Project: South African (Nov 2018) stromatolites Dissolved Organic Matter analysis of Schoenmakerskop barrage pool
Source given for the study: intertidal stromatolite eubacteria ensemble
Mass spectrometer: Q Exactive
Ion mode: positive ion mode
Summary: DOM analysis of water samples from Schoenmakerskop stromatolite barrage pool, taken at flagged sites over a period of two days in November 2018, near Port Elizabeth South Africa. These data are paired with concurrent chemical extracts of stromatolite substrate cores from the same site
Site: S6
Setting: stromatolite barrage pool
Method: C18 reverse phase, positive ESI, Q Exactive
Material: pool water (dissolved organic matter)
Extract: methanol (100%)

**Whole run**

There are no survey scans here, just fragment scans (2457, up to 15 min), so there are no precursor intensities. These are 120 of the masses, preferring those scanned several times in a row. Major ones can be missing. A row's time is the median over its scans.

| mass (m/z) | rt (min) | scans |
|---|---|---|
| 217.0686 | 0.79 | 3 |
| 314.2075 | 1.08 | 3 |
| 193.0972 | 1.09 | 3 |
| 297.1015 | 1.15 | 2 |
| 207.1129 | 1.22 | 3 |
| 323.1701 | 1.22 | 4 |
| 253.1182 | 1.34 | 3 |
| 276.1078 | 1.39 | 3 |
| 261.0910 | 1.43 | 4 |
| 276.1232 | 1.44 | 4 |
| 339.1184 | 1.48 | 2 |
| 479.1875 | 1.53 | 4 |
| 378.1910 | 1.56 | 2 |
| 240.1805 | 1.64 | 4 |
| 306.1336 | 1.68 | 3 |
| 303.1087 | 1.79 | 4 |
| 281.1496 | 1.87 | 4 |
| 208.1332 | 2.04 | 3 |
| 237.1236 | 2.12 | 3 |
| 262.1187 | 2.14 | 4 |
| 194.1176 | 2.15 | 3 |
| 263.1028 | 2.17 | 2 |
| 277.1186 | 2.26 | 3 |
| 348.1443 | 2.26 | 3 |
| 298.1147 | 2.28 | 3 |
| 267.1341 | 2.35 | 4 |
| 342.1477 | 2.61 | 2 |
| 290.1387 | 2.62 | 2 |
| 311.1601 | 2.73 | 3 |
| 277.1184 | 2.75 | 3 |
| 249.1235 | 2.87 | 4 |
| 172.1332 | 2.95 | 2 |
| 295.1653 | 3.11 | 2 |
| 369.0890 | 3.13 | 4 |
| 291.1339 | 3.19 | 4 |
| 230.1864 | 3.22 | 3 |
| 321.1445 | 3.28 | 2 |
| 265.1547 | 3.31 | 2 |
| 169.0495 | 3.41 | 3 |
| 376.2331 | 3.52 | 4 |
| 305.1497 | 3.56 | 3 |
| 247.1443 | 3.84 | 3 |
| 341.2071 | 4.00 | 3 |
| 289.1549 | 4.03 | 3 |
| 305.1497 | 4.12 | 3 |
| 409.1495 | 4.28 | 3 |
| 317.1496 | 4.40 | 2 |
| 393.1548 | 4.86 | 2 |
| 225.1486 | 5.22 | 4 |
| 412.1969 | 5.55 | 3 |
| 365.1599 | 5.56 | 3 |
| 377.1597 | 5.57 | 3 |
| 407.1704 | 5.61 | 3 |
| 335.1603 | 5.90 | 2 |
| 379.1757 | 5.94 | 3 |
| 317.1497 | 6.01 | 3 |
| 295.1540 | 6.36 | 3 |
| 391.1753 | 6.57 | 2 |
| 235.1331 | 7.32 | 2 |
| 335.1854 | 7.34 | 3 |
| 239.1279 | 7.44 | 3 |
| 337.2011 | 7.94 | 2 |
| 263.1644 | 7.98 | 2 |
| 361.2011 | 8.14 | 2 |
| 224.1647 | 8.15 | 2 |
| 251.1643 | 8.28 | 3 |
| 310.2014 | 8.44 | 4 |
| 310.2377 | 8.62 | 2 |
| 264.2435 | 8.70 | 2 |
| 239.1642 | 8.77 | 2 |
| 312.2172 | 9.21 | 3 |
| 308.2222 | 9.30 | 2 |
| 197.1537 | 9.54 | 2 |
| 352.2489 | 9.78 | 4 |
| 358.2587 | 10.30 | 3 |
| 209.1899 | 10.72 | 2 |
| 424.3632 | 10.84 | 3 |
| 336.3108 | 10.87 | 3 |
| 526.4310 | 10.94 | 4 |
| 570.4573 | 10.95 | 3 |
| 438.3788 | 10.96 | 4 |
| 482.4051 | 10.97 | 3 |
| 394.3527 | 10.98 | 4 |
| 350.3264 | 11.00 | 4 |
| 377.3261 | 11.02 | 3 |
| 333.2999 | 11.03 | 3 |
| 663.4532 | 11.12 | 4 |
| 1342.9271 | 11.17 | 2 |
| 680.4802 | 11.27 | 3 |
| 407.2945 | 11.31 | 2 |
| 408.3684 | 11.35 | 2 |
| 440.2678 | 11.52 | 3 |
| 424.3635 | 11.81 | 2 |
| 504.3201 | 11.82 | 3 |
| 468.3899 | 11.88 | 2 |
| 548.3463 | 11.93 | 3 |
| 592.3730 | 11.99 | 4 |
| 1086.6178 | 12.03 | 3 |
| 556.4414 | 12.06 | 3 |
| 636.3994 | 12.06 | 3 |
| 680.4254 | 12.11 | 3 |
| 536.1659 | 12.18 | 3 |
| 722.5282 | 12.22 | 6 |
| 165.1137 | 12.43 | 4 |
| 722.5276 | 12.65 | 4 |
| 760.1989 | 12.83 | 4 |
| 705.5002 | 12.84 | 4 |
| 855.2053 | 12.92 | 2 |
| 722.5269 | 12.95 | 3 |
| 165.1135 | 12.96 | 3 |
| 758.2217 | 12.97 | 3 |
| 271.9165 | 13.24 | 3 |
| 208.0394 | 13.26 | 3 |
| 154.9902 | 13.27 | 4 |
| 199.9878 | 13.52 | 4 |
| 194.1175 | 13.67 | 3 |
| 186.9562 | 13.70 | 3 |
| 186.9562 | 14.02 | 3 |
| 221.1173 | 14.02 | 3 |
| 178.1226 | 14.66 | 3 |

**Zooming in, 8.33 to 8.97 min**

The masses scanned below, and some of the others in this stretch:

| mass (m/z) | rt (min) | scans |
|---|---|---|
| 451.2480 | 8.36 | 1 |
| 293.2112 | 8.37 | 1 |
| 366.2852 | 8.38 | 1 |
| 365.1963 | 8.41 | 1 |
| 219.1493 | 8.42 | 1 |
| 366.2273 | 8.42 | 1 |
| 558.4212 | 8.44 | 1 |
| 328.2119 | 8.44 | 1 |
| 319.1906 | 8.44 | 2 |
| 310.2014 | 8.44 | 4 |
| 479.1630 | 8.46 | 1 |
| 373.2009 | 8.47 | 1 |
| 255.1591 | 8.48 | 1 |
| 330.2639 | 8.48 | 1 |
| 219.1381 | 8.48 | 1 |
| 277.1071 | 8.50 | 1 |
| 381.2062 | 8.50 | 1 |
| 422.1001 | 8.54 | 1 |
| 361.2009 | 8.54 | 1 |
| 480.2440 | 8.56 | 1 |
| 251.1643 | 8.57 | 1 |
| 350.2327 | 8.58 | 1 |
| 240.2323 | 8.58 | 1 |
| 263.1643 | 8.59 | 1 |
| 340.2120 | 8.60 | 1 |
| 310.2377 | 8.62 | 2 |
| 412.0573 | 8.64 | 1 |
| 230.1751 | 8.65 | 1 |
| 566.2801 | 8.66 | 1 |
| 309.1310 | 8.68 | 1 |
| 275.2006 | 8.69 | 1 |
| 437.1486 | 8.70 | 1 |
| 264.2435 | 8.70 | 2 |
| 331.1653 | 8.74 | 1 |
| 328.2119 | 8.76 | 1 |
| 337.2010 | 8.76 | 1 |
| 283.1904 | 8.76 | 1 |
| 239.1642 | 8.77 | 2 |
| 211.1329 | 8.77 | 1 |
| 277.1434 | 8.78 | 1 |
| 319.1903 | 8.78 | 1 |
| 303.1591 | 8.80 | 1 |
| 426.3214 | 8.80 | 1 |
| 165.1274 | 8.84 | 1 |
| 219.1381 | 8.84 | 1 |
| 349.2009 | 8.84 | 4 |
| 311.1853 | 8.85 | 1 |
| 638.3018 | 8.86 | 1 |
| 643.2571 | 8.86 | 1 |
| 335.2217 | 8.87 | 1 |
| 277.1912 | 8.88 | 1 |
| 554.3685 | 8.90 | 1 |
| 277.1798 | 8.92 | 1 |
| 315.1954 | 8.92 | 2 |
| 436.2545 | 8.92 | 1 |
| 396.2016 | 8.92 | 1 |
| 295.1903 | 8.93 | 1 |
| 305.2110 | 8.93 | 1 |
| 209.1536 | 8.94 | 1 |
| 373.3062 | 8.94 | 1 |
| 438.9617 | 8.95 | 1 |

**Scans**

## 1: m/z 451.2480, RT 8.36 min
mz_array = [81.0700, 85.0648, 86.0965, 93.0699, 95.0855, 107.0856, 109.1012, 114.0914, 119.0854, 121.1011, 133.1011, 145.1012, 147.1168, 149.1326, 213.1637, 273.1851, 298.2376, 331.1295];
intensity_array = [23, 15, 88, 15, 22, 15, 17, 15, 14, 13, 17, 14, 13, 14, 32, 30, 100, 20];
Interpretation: Small ions: 149.1326 C11H17+, 147.1168 C11H15+, 145.1012 C11H13+, 133.1011 C10H13+, 119.0854 C9H11+, 114.0914 C6H12NO+, 109.1012 C8H13+, 107.0856 C8H11+, 95.0855 C7H11+, 93.0699 C7H9+, 86.0965 C5H12N+, 85.0648 C5H9O+, 81.0700 C6H9+. Often a marker: 86.0965 (leucine or isoleucine immonium); isomers are possible.

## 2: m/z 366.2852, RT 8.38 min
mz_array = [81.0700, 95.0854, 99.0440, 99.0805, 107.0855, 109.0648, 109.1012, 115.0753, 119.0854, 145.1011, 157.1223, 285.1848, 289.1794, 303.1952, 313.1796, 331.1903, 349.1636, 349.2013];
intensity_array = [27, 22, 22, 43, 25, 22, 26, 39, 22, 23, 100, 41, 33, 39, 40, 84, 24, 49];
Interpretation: C18H40NO6+; most likely C18H36O6 as [M+NH4]+. No structure assigned.
Assigned peaks:
  157.1223: C9H17O2+
  145.1011: C11H13+
  119.0854: C9H11+
  115.0753: C6H11O2+
  109.1012: C8H13+
  109.0648: C7H9O+
  107.0855: C8H11+
  99.0805: C6H11O+
  99.0440: C5H7O2+
  95.0854: C7H11+
  81.0700: C6H9+

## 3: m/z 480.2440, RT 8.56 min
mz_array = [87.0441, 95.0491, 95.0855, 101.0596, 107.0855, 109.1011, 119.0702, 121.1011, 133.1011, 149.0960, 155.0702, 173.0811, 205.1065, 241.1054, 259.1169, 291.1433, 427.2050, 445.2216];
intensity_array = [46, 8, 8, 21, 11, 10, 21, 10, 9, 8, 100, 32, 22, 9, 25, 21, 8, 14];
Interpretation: C21H38NO11+; most likely C21H34O11 as [M+NH4]+. No structure assigned.
Assigned peaks:
  291.1433: C13H23O7+ (loss of C8H15NO4)
  259.1169: C12H19O6+
  205.1065: C9H17O5+
  173.0811: C8H13O4+
  155.0702: C8H11O3+
  149.0960: C10H13O+
  133.1011: C10H13+
  119.0702: C5H11O3+
  109.1011: C8H13+
  107.0855: C8H11+
  101.0596: C5H9O2+
  95.0855: C7H11+
  95.0491: C6H7O+
  87.0441: C4H7O2+

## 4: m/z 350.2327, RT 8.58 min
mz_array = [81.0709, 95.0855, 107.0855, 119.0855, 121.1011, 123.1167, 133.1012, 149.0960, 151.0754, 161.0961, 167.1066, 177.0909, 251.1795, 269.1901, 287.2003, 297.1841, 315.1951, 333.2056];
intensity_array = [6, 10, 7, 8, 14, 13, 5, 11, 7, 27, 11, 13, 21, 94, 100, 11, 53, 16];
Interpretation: C20H32NO4+; most likely C20H28O4 as [M+NH4]+. No structure assigned.
Assigned peaks:
  333.2056: C20H29O4+ (loss of NH3)
  315.1951: C20H27O3+ (loss of H2O + NH3)
  297.1841: C20H25O2+ (loss of 2 H2O + NH3)
  287.2003: C19H27O2+ (loss of CH5NO2)
  269.1901: C19H25O+
  251.1795: C19H23+
  177.0909: C11H13O2+ (loss of C9H19NO2)
  167.1066: C10H15O2+ (loss of C10H17NO2)
  161.0961: C11H13O+ (loss of C9H19NO3)
  151.0754: C9H11O2+ (loss of C11H21NO2)
  149.0960: C10H13O+
  133.1012: C10H13+
  123.1167: C9H15+
  119.0855: C9H11+
  107.0855: C8H11+
  95.0855: C7H11+

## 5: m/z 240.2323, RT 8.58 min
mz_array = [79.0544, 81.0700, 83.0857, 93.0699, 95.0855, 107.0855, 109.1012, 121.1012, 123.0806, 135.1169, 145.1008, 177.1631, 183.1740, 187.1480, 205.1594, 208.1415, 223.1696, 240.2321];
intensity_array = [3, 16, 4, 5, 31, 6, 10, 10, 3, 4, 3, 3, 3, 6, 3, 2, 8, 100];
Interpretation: The ion is C15H30NO+.
Assigned peaks:
  240.2321: C15H30NO+ precursor
  183.1740: C12H23O+ (loss of C3H7N)
  177.1631: C13H21+
  109.1012: C8H13+ (loss of C7H17NO)
  107.0855: C8H11+
  95.0855: C7H11+ (loss of C8H19NO)
  93.0699: C7H9+
  83.0857: C6H11+ (loss of C9H19NO)
  81.0700: C6H9+ (loss of C9H21NO)
  79.0544: C6H7+

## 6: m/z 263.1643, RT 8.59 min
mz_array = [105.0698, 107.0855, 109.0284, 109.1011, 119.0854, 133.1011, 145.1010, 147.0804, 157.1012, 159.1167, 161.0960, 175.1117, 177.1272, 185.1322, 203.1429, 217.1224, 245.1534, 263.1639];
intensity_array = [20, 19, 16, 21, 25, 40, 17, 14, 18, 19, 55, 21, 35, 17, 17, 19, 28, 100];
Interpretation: The ion is C16H23O3+.
Assigned peaks:
  263.1639: C16H23O3+ precursor
  245.1534: C16H21O2+ (loss of H2O)
  217.1224: C14H17O2+ (loss of C2H6O)
  203.1429: C14H19O+ (loss of C2H4O2)
  185.1322: C14H17+ (loss of C2H6O3)
  177.1272: C12H17O+ (loss of C4H6O2)
  175.1117: C12H15O+ (loss of C4H8O2)
  161.0960: C11H13O+ (loss of C5H10O2)
  159.1167: C12H15+ (loss of C4H8O3)
  157.1012: C12H13+ (loss of C4H10O3)
  147.0804: C10H11O+ (loss of C6H12O2)
  145.1010: C11H13+ (loss of C5H10O3)
  133.1011: C10H13+ (loss of C6H10O3)
  119.0854: C9H11+ (loss of C7H12O3)
  109.1011: C8H13+ (loss of C8H10O3)
  109.0284: C6H5O2+ (loss of C10H18O)
  107.0855: C8H11+ (loss of C8H12O3)
  105.0698: C8H9+ (loss of C8H14O3)

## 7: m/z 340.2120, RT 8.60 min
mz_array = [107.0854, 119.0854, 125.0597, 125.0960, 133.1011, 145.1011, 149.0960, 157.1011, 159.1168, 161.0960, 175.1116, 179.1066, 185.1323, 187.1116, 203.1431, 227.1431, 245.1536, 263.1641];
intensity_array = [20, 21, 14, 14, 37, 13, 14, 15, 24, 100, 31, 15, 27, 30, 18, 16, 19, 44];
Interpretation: The ion is C18H30NO5+.
Assigned peaks:
  263.1641: C16H23O3+ (loss of C2H7NO2)
  245.1536: C16H21O2+
  227.1431: C16H19O+
  203.1431: C14H19O+ (loss of C4H11NO4)
  187.1116: C13H15O+
  185.1323: C14H17+
  179.1066: C11H15O2+ (loss of C7H15NO3)
  175.1116: C12H15O+ (loss of C6H15NO4)
  161.0960: C11H13O+ (loss of C7H17NO4)
  159.1168: C12H15+ (loss of C6H15NO5)
  157.1011: C12H13+
  149.0960: C10H13O+ (loss of C8H17NO4)
  145.1011: C11H13+ (loss of C7H17NO5)
  133.1011: C10H13+
  125.0960: C8H13O+
  125.0597: C7H9O2+
  119.0854: C9H11+
  107.0854: C8H11+

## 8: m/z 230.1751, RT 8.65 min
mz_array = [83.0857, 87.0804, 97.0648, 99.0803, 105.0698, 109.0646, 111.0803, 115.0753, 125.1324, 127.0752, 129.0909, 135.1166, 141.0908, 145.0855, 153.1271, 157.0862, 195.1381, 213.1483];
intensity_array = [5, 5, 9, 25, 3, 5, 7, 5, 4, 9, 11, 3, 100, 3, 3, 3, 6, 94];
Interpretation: C12H24NO3+; most likely C12H20O3 as [M+NH4]+. No structure assigned.
Assigned peaks:
  213.1483: C12H21O3+ (loss of NH3)
  195.1381: C12H19O2+ (loss of H2O + NH3)
  141.0908: C8H13O2+ (loss of C4H11NO)
  129.0909: C7H13O2+ (loss of C5H11NO)
  127.0752: C7H11O2+ (loss of C5H13NO)
  115.0753: C6H11O2+ (loss of C6H13NO)
  111.0803: C7H11O+ (loss of C5H13NO2)
  109.0646: C7H9O+
  99.0803: C6H11O+ (loss of C6H13NO2)
  97.0648: C6H9O+ (loss of C6H15NO2)
  87.0804: C5H11O+ (loss of C7H13NO2)
  83.0857: C6H11+ (loss of C6H13NO3)

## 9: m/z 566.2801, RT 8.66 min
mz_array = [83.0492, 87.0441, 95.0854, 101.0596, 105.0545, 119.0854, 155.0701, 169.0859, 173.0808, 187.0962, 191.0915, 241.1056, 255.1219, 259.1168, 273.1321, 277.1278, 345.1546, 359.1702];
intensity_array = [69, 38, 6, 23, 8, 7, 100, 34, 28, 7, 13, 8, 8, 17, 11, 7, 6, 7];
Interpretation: C25H44NO13+; most likely C25H40O13 as [M+NH4]+. No structure assigned. Likely class: Carboxylic acids and derivatives.
Assigned peaks:
  359.1702: C17H27O8+
  345.1546: C16H25O8+
  277.1278: C12H21O7+
  273.1321: C13H21O6+
  259.1168: C12H19O6+
  255.1219: C13H19O5+
  191.0915: C8H15O5+
  187.0962: C9H15O4+
  173.0808: C8H13O4+
  169.0859: C9H13O3+
  155.0701: C8H11O3+
  119.0854: C9H11+
  105.0545: C4H9O3+
  101.0596: C5H9O2+
  95.0854: C7H11+
  87.0441: C4H7O2+
  83.0492: C5H7O+

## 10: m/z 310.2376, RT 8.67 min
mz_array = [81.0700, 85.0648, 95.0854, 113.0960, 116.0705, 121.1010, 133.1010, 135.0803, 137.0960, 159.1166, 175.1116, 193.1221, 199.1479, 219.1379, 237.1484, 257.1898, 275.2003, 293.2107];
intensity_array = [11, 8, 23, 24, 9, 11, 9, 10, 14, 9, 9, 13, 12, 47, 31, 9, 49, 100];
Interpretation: The ion is C18H32NO3+.
Assigned peaks:
  293.2107: C18H29O3+ (loss of NH3)
  275.2003: C18H27O2+ (loss of H2O + NH3)
  257.1898: C18H25O+ (loss of 2 H2O + NH3)
  237.1484: C14H21O3+ (loss of C4H11N)
  199.1479: C15H19+
  193.1221: C12H17O2+ (loss of C6H15NO)
  159.1166: C12H15+
  137.0960: C9H13O+ (loss of C9H19NO2)
  133.1010: C10H13+ (loss of C8H19NO3)
  113.0960: C7H13O+ (loss of C11H19NO2)
  95.0854: C7H11+
  85.0648: C5H9O+
  81.0700: C6H9+

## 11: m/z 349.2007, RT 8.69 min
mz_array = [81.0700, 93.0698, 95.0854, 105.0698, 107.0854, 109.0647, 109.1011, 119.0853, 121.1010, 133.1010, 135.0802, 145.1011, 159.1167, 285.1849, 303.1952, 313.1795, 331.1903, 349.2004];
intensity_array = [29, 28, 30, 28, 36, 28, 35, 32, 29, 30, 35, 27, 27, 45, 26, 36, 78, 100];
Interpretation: Level 3: related to the [M+H]+ ion of 3,8,12,16-tetramethyl-7,18-dioxatricyclo[13.3.0.06,8]octadeca-2,11,15-trien-17-one, CC1=CCCC2(C)OC2CCC(C)=CC2OC(=O)C(C)=C2CC1, with +O2 (+31.9898 Da). Ion C20H29O5+, neutral C20H28O5. The formula is firmer than the structure.
Assigned peaks:
  349.2004: C20H29O5+ precursor
  331.1903: C20H27O4+ (loss of H2O)
  313.1795: C20H25O3+ (loss of 2 H2O)
  303.1952: C19H27O3+ (loss of CH2O2)
  285.1849: C19H25O2+ (loss of CH2O2 + H2O)
  159.1167: C12H15+ (loss of C8H14O5)
  145.1011: C11H13+
  133.1010: C10H13+
  119.0853: C9H11+
  109.1011: C8H13+
  107.0854: C8H11+
  105.0698: C8H9+
  95.0854: C7H11+
  93.0698: C7H9+
  81.0700: C6H9+

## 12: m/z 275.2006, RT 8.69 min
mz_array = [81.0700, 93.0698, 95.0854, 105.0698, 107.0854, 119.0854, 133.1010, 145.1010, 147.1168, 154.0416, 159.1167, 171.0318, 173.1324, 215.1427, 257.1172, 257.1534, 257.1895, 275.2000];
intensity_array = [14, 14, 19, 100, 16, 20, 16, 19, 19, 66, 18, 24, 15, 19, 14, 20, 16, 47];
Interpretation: The ion is C18H27O2+.
Assigned peaks:
  275.2000: C18H27O2+ precursor
  257.1895: C18H25O+ (loss of H2O)
  215.1427: C15H19O+ (loss of C3H8O)
  173.1324: C13H17+ (loss of C5H10O2)
  159.1167: C12H15+ (loss of C6H12O2)
  147.1168: C11H15+ (loss of C7H12O2)
  145.1010: C11H13+ (loss of C7H14O2)
  133.1010: C10H13+ (loss of C8H14O2)
  119.0854: C9H11+ (loss of C9H16O2)
  107.0854: C8H11+ (loss of C10H16O2)
  105.0698: C8H9+ (loss of C10H18O2)
  95.0854: C7H11+ (loss of C11H16O2)
  93.0698: C7H9+ (loss of C11H18O2)
  81.0700: C6H9+ (loss of C12H18O2)

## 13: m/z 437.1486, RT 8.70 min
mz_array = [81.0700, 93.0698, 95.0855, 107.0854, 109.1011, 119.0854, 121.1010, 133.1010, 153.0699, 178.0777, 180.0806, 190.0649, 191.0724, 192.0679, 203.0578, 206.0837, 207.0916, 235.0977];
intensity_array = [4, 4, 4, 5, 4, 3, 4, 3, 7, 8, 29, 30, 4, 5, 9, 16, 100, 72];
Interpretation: Level 3: C22H21ClN6O2 | [M+H]+ | Losartan carboxylic acid or isomer | CCCCc1nc(Cl)c(C(=O)O)n1Cc1ccc(-c2ccccc2-c2nn[nH]n2)cc1. Belongs to Benzene and substituted derivatives.
Assigned peaks:
  235.0977: C14H11N4+
  207.0916: C14H11N2+
  206.0837: C14H10N2+•
  203.0578: C8H12ClN2O2+
  190.0649: C14H8N+
  180.0806: C13H10N+
  153.0699: C12H9+

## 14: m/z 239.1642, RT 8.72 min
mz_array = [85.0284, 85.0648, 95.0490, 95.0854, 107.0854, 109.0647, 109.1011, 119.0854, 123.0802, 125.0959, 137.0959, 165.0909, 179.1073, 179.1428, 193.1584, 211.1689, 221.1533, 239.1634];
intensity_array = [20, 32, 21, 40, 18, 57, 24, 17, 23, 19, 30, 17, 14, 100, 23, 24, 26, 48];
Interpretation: The ion is C14H23O3+.
Assigned peaks:
  239.1634: C14H23O3+ precursor
  221.1533: C14H21O2+ (loss of H2O)
  211.1689: C13H23O2+ (loss of CO)
  193.1584: C13H21O+ (loss of CH2O2)
  179.1428: C12H19O+ (loss of C2H4O2)
  179.1073: C11H15O2+ (loss of C3H8O)
  165.0909: C10H13O2+ (loss of C4H10O)
  137.0959: C9H13O+ (loss of C5H10O2)
  125.0959: C8H13O+ (loss of C6H10O2)
  119.0854: C9H11+ (loss of C5H12O3)
  109.1011: C8H13+ (loss of C6H10O3)
  109.0647: C7H9O+ (loss of C7H14O2)
  107.0854: C8H11+ (loss of C6H12O3)
  95.0854: C7H11+ (loss of C7H12O3)
  95.0490: C6H7O+ (loss of C8H16O2)
  85.0648: C5H9O+ (loss of C9H14O2)
  85.0284: C4H5O2+ (loss of C10H18O)

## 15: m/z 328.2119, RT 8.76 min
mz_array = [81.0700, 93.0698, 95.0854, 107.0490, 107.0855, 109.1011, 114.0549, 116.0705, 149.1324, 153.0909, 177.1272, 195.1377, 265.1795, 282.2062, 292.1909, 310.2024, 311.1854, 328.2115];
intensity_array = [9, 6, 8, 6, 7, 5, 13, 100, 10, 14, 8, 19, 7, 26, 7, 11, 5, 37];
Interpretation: The ion is C17H30NO5+. Likely class: Carboxylic acids and derivatives.
Assigned peaks:
  328.2115: C17H30NO5+ precursor
  311.1854: C17H27O5+ (loss of NH3)
  292.1909: C17H26NO3+ (loss of 2 H2O)
  282.2062: C16H28NO3+ (loss of CH2O2)
  265.1795: C16H25O3+ (loss of CH5NO2)
  195.1377: C12H19O2+ (loss of C5H11NO3)
  177.1272: C12H17O+ (loss of C5H13NO4)
  153.0909: C9H13O2+ (loss of C8H17NO3)
  149.1324: C11H17+ (loss of C6H13NO5)
  116.0705: C5H10NO2+
  114.0549: C5H8NO2+
  109.1011: C8H13+
  107.0855: C8H11+
  107.0490: C7H7O+
  95.0854: C7H11+
  93.0698: C7H9+
  81.0700: C6H9+

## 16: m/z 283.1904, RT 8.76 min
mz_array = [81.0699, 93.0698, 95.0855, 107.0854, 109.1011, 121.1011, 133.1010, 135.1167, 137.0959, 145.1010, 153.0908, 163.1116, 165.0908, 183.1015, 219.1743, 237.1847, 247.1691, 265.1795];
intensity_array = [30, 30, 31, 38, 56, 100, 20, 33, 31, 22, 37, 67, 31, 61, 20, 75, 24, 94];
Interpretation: The ion is C16H27O4+.
Assigned peaks:
  265.1795: C16H25O3+ (loss of H2O)
  247.1691: C16H23O2+ (loss of 2 H2O)
  237.1847: C15H25O2+ (loss of CH2O2)
  219.1743: C15H23O+ (loss of CH2O2 + H2O)
  183.1015: C10H15O3+ (loss of C6H12O)
  165.0908: C10H13O2+ (loss of C6H14O2)
  163.1116: C11H15O+ (loss of C5H12O3)
  153.0908: C9H13O2+ (loss of C7H14O2)
  145.1010: C11H13+
  137.0959: C9H13O+ (loss of C7H14O3)
  135.1167: C10H15+ (loss of C6H12O4)
  133.1010: C10H13+ (loss of C6H14O4)
  109.1011: C8H13+ (loss of C8H14O4)
  107.0854: C8H11+ (loss of C8H16O4)
  95.0855: C7H11+ (loss of C9H16O4)
  93.0698: C7H9+ (loss of C9H18O4)
  81.0699: C6H9+

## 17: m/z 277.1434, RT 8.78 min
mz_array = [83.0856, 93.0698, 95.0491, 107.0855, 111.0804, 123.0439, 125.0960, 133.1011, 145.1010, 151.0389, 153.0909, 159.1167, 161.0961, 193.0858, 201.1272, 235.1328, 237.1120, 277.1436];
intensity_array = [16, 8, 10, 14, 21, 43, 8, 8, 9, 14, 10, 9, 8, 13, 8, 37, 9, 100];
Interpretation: The ion is C16H21O4+.
Assigned peaks:
  277.1436: C16H21O4+ precursor
  237.1120: C13H17O4+ (loss of C3H4)
  235.1328: C14H19O3+ (loss of C2H2O)
  201.1272: C14H17O+ (loss of C2H4O3)
  193.0858: C11H13O3+ (loss of C5H8O)
  161.0961: C11H13O+ (loss of C5H8O3)
  159.1167: C12H15+ (loss of C4H6O4)
  153.0909: C9H13O2+ (loss of C7H8O2)
  151.0389: C8H7O3+ (loss of C8H14O)
  145.1010: C11H13+ (loss of C5H8O4)
  133.1011: C10H13+ (loss of C6H8O4)
  125.0960: C8H13O+ (loss of C8H8O3)
  123.0439: C7H7O2+ (loss of C9H14O2)
  111.0804: C7H11O+ (loss of C9H10O3)
  107.0855: C8H11+ (loss of C8H10O4)
  95.0491: C6H7O+ (loss of C10H14O3)
  93.0698: C7H9+ (loss of C9H12O4)
  83.0856: C6H11+ (loss of C10H10O4)

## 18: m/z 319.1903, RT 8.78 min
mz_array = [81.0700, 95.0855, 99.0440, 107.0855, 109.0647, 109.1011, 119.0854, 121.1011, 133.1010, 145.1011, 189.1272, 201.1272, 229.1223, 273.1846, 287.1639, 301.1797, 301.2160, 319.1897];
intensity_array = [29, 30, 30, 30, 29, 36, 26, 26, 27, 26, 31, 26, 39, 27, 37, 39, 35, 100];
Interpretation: The ion is C19H27O4+.
Assigned peaks:
  319.1897: C19H27O4+ precursor
  301.1797: C19H25O3+ (loss of H2O)
  287.1639: C18H23O3+ (loss of CH4O)
  273.1846: C18H25O2+ (loss of CH2O2)
  229.1223: C15H17O2+ (loss of C4H10O2)
  201.1272: C14H17O+ (loss of C5H10O3)
  189.1272: C13H17O+ (loss of C6H10O3)
  145.1011: C11H13+ (loss of C8H14O4)
  133.1010: C10H13+ (loss of C9H14O4)
  119.0854: C9H11+
  109.1011: C8H13+
  109.0647: C7H9O+
  107.0855: C8H11+
  99.0440: C5H7O2+
  95.0855: C7H11+
  81.0700: C6H9+

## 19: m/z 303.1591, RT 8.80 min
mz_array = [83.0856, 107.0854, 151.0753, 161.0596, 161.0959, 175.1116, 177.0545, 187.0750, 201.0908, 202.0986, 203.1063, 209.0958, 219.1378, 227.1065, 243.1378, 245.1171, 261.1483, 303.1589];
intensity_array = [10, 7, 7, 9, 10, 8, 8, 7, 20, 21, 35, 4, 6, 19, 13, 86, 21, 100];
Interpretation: The ion is C18H23O4+.
Assigned peaks:
  303.1589: C18H23O4+ precursor
  261.1483: C16H21O3+ (loss of C2H2O)
  245.1171: C15H17O3+ (loss of C3H6O)
  243.1378: C16H19O2+ (loss of C2H4O2)
  227.1065: C15H15O2+ (loss of C3H8O2)
  219.1378: C14H19O2+ (loss of C4H4O2)
  209.0958: C15H13O+
  203.1063: C13H15O2+ (loss of C5H8O2)
  202.0986: C13H14O2+•
  201.0908: C13H13O2+ (loss of C5H10O2)
  187.0750: C12H11O2+ (loss of C6H12O2)
  177.0545: C10H9O3+ (loss of C8H14O)
  175.1116: C12H15O+ (loss of C6H8O3)
  161.0959: C11H13O+ (loss of C7H10O3)
  161.0596: C10H9O2+ (loss of C8H14O2)
  151.0753: C9H11O2+ (loss of C9H12O2)
  107.0854: C8H11+ (loss of C10H12O4)
  83.0856: C6H11+

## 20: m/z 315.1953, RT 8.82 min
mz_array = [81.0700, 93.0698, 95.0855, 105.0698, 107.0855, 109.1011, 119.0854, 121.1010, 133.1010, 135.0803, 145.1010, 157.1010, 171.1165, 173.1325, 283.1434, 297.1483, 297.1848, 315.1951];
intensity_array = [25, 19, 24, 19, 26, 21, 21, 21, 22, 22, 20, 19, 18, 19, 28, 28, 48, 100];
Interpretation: The ion is C20H27O3+.
Assigned peaks:
  315.1951: C20H27O3+ precursor
  297.1848: C20H25O2+ (loss of H2O)
  173.1325: C13H17+ (loss of C7H10O3)
  171.1165: C13H15+ (loss of C7H12O3)
  157.1010: C12H13+ (loss of C8H14O3)
  145.1010: C11H13+ (loss of C9H14O3)
  133.1010: C10H13+ (loss of C10H14O3)
  119.0854: C9H11+ (loss of C11H16O3)
  109.1011: C8H13+
  107.0855: C8H11+
  105.0698: C8H9+
  95.0855: C7H11+
  93.0698: C7H9+
  81.0700: C6H9+

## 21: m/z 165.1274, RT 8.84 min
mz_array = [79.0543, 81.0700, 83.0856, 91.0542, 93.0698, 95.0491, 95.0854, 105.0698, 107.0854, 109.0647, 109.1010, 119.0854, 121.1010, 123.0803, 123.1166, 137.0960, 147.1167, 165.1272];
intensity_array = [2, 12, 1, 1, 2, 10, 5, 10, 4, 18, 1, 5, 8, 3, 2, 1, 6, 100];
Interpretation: The ion is C11H17O+.
Assigned peaks:
  165.1272: C11H17O+ precursor
  147.1167: C11H15+ (loss of H2O)
  137.0960: C9H13O+ (loss of C2H4)
  123.1166: C9H15+ (loss of C2H2O)
  119.0854: C9H11+ (loss of C2H6O)
  109.1010: C8H13+ (loss of C3H4O)
  109.0647: C7H9O+ (loss of C4H8)
  107.0854: C8H11+ (loss of C3H6O)
  105.0698: C8H9+ (loss of C3H8O)
  95.0854: C7H11+ (loss of C4H6O)
  95.0491: C6H7O+ (loss of C5H10)
  93.0698: C7H9+ (loss of C4H8O)
  91.0542: C7H7+ (loss of C4H10O)
  83.0856: C6H11+ (loss of C5H6O)
  81.0700: C6H9+ (loss of C5H8O)
  79.0543: C6H7+ (loss of C5H10O)

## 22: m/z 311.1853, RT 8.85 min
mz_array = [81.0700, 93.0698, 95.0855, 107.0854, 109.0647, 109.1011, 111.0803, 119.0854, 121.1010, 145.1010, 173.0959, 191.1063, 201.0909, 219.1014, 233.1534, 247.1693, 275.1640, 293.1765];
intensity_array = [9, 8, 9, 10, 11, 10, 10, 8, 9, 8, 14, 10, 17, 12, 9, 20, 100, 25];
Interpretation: The ion is C17H27O5+.
Assigned peaks:
  275.1640: C17H23O3+ (loss of 2 H2O)
  247.1693: C16H23O2+ (loss of CH2O2 + H2O)
  233.1534: C15H21O2+ (loss of C2H6O3)
  191.1063: C12H15O2+ (loss of C5H12O3)
  145.1010: C11H13+ (loss of C6H14O5)
  119.0854: C9H11+ (loss of C8H16O5)
  111.0803: C7H11O+
  109.1011: C8H13+
  109.0647: C7H9O+
  107.0854: C8H11+
  95.0855: C7H11+
  93.0698: C7H9+
  81.0700: C6H9+

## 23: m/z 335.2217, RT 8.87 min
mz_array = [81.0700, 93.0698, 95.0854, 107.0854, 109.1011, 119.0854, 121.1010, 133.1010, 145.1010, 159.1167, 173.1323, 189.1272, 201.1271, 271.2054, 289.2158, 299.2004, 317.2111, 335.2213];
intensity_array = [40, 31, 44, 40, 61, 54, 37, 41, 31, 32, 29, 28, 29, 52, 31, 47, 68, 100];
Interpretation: C20H31O4+; most likely C20H30O4 as [M+H]+. No structure assigned.
Candidates for C20H30O4 [M+H]+, with the chance of each:
  CC1=CC2C(O)C(C)CC2(O)C(=O)C(C)=CCC(C)(C)C(=O)CC1, p=0.06
  9,13-Epidioxy-8(14)-abieten-18-oic acid, CC(C)C12C=C3CCC4C(C)(C(=O)O)CCCC4(C)C3(CC1)OO2, p=0.05
  C=CC1(C)CC(O)C2(CCC3C(C)(C(=O)O)CCCC3(C)C2=O)C1, p=0.03
  something else, p=0.86
Assigned peaks:
  335.2213: C20H31O4+ precursor
  317.2111: C20H29O3+ (loss of H2O)
  299.2004: C20H27O2+ (loss of 2 H2O)
  289.2158: C19H29O2+ (loss of CH2O2)
  271.2054: C19H27O+ (loss of CH2O2 + H2O)
  201.1271: C14H17O+ (loss of C6H14O3)
  189.1272: C13H17O+ (loss of C7H14O3)
  173.1323: C13H17+ (loss of C7H14O4)
  159.1167: C12H15+ (loss of C8H16O4)
  145.1010: C11H13+ (loss of C9H18O4)
  133.1010: C10H13+
  119.0854: C9H11+
  109.1011: C8H13+
  107.0854: C8H11+
  95.0854: C7H11+
  93.0698: C7H9+
  81.0700: C6H9+

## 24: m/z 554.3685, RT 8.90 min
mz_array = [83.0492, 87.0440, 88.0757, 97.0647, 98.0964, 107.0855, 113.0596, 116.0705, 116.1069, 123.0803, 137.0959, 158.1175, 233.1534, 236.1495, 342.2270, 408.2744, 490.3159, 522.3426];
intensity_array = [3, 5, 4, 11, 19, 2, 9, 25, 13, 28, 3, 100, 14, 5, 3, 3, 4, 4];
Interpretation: C30H52NO8+; most likely C30H51NO8 as [M+H]+. No structure assigned. Likely class: Organooxygen compounds.
Candidates, with the chance of each:
  CCC1OC(=O)C(C)=CC(C)C(OC2OC(C)CC(N(C)C)C2O)C(C)(OC)CC(C)C(=O)C(C)=CC1(C)O as [M+H]+, p=0.25
  CCC1OC(=O)C(C)C(O)C(C)C(OC2OC(C)CC(N(C)C)C2O)C(C)(OC)CC(C)C(=O)C(C)=CC1(C)O as [M+H-H2O]+, p=0.06
  CCC1OC(=O)C(C)C(O)C(C)C(OC2OC(C)CC(N(C)C)C2O)C(C)(OC)CC(C)=C2OC1(C)C=C2C as [M+H]+, p=0.06
  CCC1OC(=O)C(C)C(=O)C(C)C(OC2OC(C)CC(N(C)C)C2O)C(C)(OC)CC(C)C(=O)C(C)=CC1C as [M+H]+ (in silico), p=0.03
  something else, p=0.60
Assigned peaks:
  490.3159: C28H44NO6+
  236.1495: C10H22NO5+
  233.1534: C15H21O2+
  158.1175: C8H16NO2+
  116.1069: C6H14NO+
  116.0705: C5H10NO2+
  113.0596: C6H9O2+
  98.0964: C6H12N+
  97.0647: C6H9O+
  87.0440: C4H7O2+

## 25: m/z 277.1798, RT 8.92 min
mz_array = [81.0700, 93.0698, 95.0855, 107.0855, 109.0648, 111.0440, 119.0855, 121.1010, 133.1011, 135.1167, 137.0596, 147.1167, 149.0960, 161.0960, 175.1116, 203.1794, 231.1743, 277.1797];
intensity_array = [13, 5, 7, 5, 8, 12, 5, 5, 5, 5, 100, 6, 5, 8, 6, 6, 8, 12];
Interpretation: The ion is C17H25O3+.
Assigned peaks:
  277.1797: C17H25O3+ precursor
  231.1743: C16H23O+ (loss of CH2O2)
  203.1794: C15H23+ (loss of C2H2O3)
  175.1116: C12H15O+ (loss of C5H10O2)
  161.0960: C11H13O+ (loss of C6H12O2)
  149.0960: C10H13O+ (loss of C7H12O2)
  147.1167: C11H15+ (loss of C6H10O3)
  137.0596: C8H9O2+ (loss of C9H16O)
  135.1167: C10H15+ (loss of C7H10O3)
  133.1011: C10H13+ (loss of C7H12O3)
  119.0855: C9H11+ (loss of C8H14O3)
  111.0440: C6H7O2+ (loss of C11H18O)
  109.0648: C7H9O+ (loss of C10H16O2)
  107.0855: C8H11+ (loss of C9H14O3)
  95.0855: C7H11+ (loss of C10H14O3)
  93.0698: C7H9+ (loss of C10H16O3)
  81.0700: C6H9+ (loss of C11H16O3)

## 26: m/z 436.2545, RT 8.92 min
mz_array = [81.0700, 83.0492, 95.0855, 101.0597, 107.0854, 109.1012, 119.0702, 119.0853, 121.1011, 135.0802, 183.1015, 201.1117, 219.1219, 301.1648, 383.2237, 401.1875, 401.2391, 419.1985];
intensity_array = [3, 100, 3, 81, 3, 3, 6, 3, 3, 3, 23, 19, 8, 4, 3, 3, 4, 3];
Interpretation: C20H38NO9+; most likely C20H34O9 as [M+NH4]+. No structure assigned.
Assigned peaks:
  301.1648: C15H25O6+ (loss of C5H13NO3)
  219.1219: C10H19O5+
  201.1117: C10H17O4+
  183.1015: C10H15O3+
  119.0702: C5H11O3+
  101.0597: C5H9O2+
  83.0492: C5H7O+

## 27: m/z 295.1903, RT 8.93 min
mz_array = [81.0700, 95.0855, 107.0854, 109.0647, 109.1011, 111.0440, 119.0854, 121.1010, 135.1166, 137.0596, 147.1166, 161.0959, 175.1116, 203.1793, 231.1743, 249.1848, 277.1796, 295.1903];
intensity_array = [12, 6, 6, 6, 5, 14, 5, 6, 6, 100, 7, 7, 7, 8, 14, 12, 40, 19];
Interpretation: C17H27O4+; most likely C17H26O4 as [M+H]+. No structure assigned.
Assigned peaks:
  295.1903: C17H27O4+ precursor
  277.1796: C17H25O3+ (loss of H2O)
  249.1848: C16H25O2+ (loss of CH2O2)
  231.1743: C16H23O+ (loss of CH2O2 + H2O)
  203.1793: C15H23+ (loss of C2H4O4)
  175.1116: C12H15O+ (loss of C5H12O3)
  161.0959: C11H13O+ (loss of C6H14O3)
  147.1166: C11H15+ (loss of C6H12O4)
  137.0596: C8H9O2+ (loss of C9H18O2)
  135.1166: C10H15+ (loss of C7H12O4)
  119.0854: C9H11+ (loss of C8H16O4)
  111.0440: C6H7O2+ (loss of C11H20O2)
  109.1011: C8H13+ (loss of C9H14O4)
  109.0647: C7H9O+ (loss of C10H18O3)
  107.0854: C8H11+ (loss of C9H16O4)
  95.0855: C7H11+
  81.0700: C6H9+

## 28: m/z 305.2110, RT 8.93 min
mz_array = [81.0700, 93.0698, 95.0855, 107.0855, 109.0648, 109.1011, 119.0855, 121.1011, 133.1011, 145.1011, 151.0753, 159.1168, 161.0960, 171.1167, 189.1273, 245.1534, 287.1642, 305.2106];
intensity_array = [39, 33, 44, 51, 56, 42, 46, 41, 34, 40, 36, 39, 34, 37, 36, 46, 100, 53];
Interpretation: The ion is C19H29O3+.
Assigned peaks:
  305.2106: C19H29O3+ precursor
  245.1534: C16H21O2+ (loss of C3H8O)
  189.1273: C13H17O+ (loss of C6H12O2)
  171.1167: C13H15+ (loss of C6H14O3)
  161.0960: C11H13O+ (loss of C8H16O2)
  159.1168: C12H15+ (loss of C7H14O3)
  151.0753: C9H11O2+ (loss of C10H18O)
  145.1011: C11H13+ (loss of C8H16O3)
  133.1011: C10H13+ (loss of C9H16O3)
  119.0855: C9H11+ (loss of C10H18O3)
  109.1011: C8H13+ (loss of C11H16O3)
  109.0648: C7H9O+ (loss of C12H20O2)
  107.0855: C8H11+ (loss of C11H18O3)
  95.0855: C7H11+
  93.0698: C7H9+
  81.0700: C6H9+

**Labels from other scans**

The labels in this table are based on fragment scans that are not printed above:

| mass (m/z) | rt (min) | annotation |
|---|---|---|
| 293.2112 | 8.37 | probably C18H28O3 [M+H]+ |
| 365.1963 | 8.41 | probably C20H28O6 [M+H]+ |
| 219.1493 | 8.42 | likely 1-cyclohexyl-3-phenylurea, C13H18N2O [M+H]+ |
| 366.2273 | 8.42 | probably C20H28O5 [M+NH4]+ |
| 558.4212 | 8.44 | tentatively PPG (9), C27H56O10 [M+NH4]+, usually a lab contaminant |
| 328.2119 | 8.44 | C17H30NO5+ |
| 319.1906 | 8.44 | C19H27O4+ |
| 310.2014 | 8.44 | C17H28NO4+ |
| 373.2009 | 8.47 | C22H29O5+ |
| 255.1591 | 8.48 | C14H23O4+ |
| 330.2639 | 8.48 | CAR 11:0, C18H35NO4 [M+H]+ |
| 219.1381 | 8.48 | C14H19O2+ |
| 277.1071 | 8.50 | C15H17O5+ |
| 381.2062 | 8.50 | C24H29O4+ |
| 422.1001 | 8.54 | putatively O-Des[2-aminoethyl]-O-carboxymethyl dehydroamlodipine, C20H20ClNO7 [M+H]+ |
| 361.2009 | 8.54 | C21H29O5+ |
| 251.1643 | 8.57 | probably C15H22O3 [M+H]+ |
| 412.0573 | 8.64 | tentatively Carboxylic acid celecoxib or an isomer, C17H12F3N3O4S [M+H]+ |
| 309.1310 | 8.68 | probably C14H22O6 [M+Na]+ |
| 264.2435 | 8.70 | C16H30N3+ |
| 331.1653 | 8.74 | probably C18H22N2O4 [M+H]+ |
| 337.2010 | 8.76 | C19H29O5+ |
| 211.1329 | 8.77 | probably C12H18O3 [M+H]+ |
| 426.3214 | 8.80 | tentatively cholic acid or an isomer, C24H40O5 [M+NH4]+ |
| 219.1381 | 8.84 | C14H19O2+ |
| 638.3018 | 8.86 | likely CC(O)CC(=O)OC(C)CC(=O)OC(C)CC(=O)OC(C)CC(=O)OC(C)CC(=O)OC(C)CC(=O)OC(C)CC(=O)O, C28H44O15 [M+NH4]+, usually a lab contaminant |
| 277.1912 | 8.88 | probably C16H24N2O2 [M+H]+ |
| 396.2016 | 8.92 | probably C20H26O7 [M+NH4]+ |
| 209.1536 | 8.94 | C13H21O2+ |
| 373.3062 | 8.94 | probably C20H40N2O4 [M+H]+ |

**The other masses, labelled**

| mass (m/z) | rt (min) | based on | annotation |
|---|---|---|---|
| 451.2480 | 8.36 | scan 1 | unlabelled |
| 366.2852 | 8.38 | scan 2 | probably C18H36O6 [M+NH4]+ |
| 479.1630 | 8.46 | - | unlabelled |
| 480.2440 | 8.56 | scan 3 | probably C21H34O11 [M+NH4]+ |
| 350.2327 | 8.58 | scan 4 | probably C20H28O4 [M+NH4]+ |
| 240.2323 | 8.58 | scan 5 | C15H30NO+ |
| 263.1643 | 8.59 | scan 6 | C16H23O3+ |
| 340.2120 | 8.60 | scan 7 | C18H30NO5+ |
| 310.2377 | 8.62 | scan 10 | C18H32NO3+ |
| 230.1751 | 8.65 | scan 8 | probably C12H20O3 [M+NH4]+ |
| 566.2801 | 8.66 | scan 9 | probably C25H40O13 [M+NH4]+ |
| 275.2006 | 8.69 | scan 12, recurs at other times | C18H27O2+ (perhaps background, or a peak's tail) |
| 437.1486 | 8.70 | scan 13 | tentatively Losartan carboxylic acid or an isomer, C22H21ClN6O2 [M+H]+ |
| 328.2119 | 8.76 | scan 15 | C17H30NO5+ |
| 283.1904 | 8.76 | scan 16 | C16H27O4+ |
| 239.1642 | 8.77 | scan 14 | C14H23O3+ |
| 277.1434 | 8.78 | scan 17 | C16H21O4+ |
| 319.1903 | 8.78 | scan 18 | C19H27O4+ |
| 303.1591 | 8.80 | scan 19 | C18H23O4+ |
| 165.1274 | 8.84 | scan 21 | C11H17O+ |
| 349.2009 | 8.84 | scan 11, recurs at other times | probably C20H28O5 [M+H]+ (perhaps background, or a peak's tail) |
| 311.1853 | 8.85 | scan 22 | C17H27O5+ |
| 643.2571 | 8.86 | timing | probably [M+Na]+ of the molecule that gives 638.3018 (C28H44O15), usually a lab contaminant |
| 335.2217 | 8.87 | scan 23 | probably C20H30O4 [M+H]+ |
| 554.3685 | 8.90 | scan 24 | probably C30H51NO8 [M+H]+ |
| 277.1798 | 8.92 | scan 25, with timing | probably [M+H-H2O]+ of the molecule that gives 295.1903 (C17H26O4) |
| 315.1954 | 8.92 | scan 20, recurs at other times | C20H27O3+ (perhaps background, or a peak's tail) |
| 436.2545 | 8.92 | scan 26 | probably C20H34O9 [M+NH4]+ |
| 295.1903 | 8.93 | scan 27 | probably C17H26O4 [M+H]+ |
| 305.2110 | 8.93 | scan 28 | C19H29O3+ |
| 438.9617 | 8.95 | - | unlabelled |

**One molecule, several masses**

- At 8.86 min, 2 masses probably come from one molecule, likely CC(O)CC(=O)OC(C)CC(=O)OC(C)CC(=O)OC(C)CC(=O)OC(C)CC(=O)OC(C)CC(=O)OC(C)CC(=O)O (C28H44O15), usually a lab contaminant: 638.3018 [M+NH4]+ and 643.2571 [M+Na]+.
- At 8.93 min, 2 masses probably come from one molecule, C17H26O4: 295.1903 [M+H]+ and 277.1798 [M+H-H2O]+.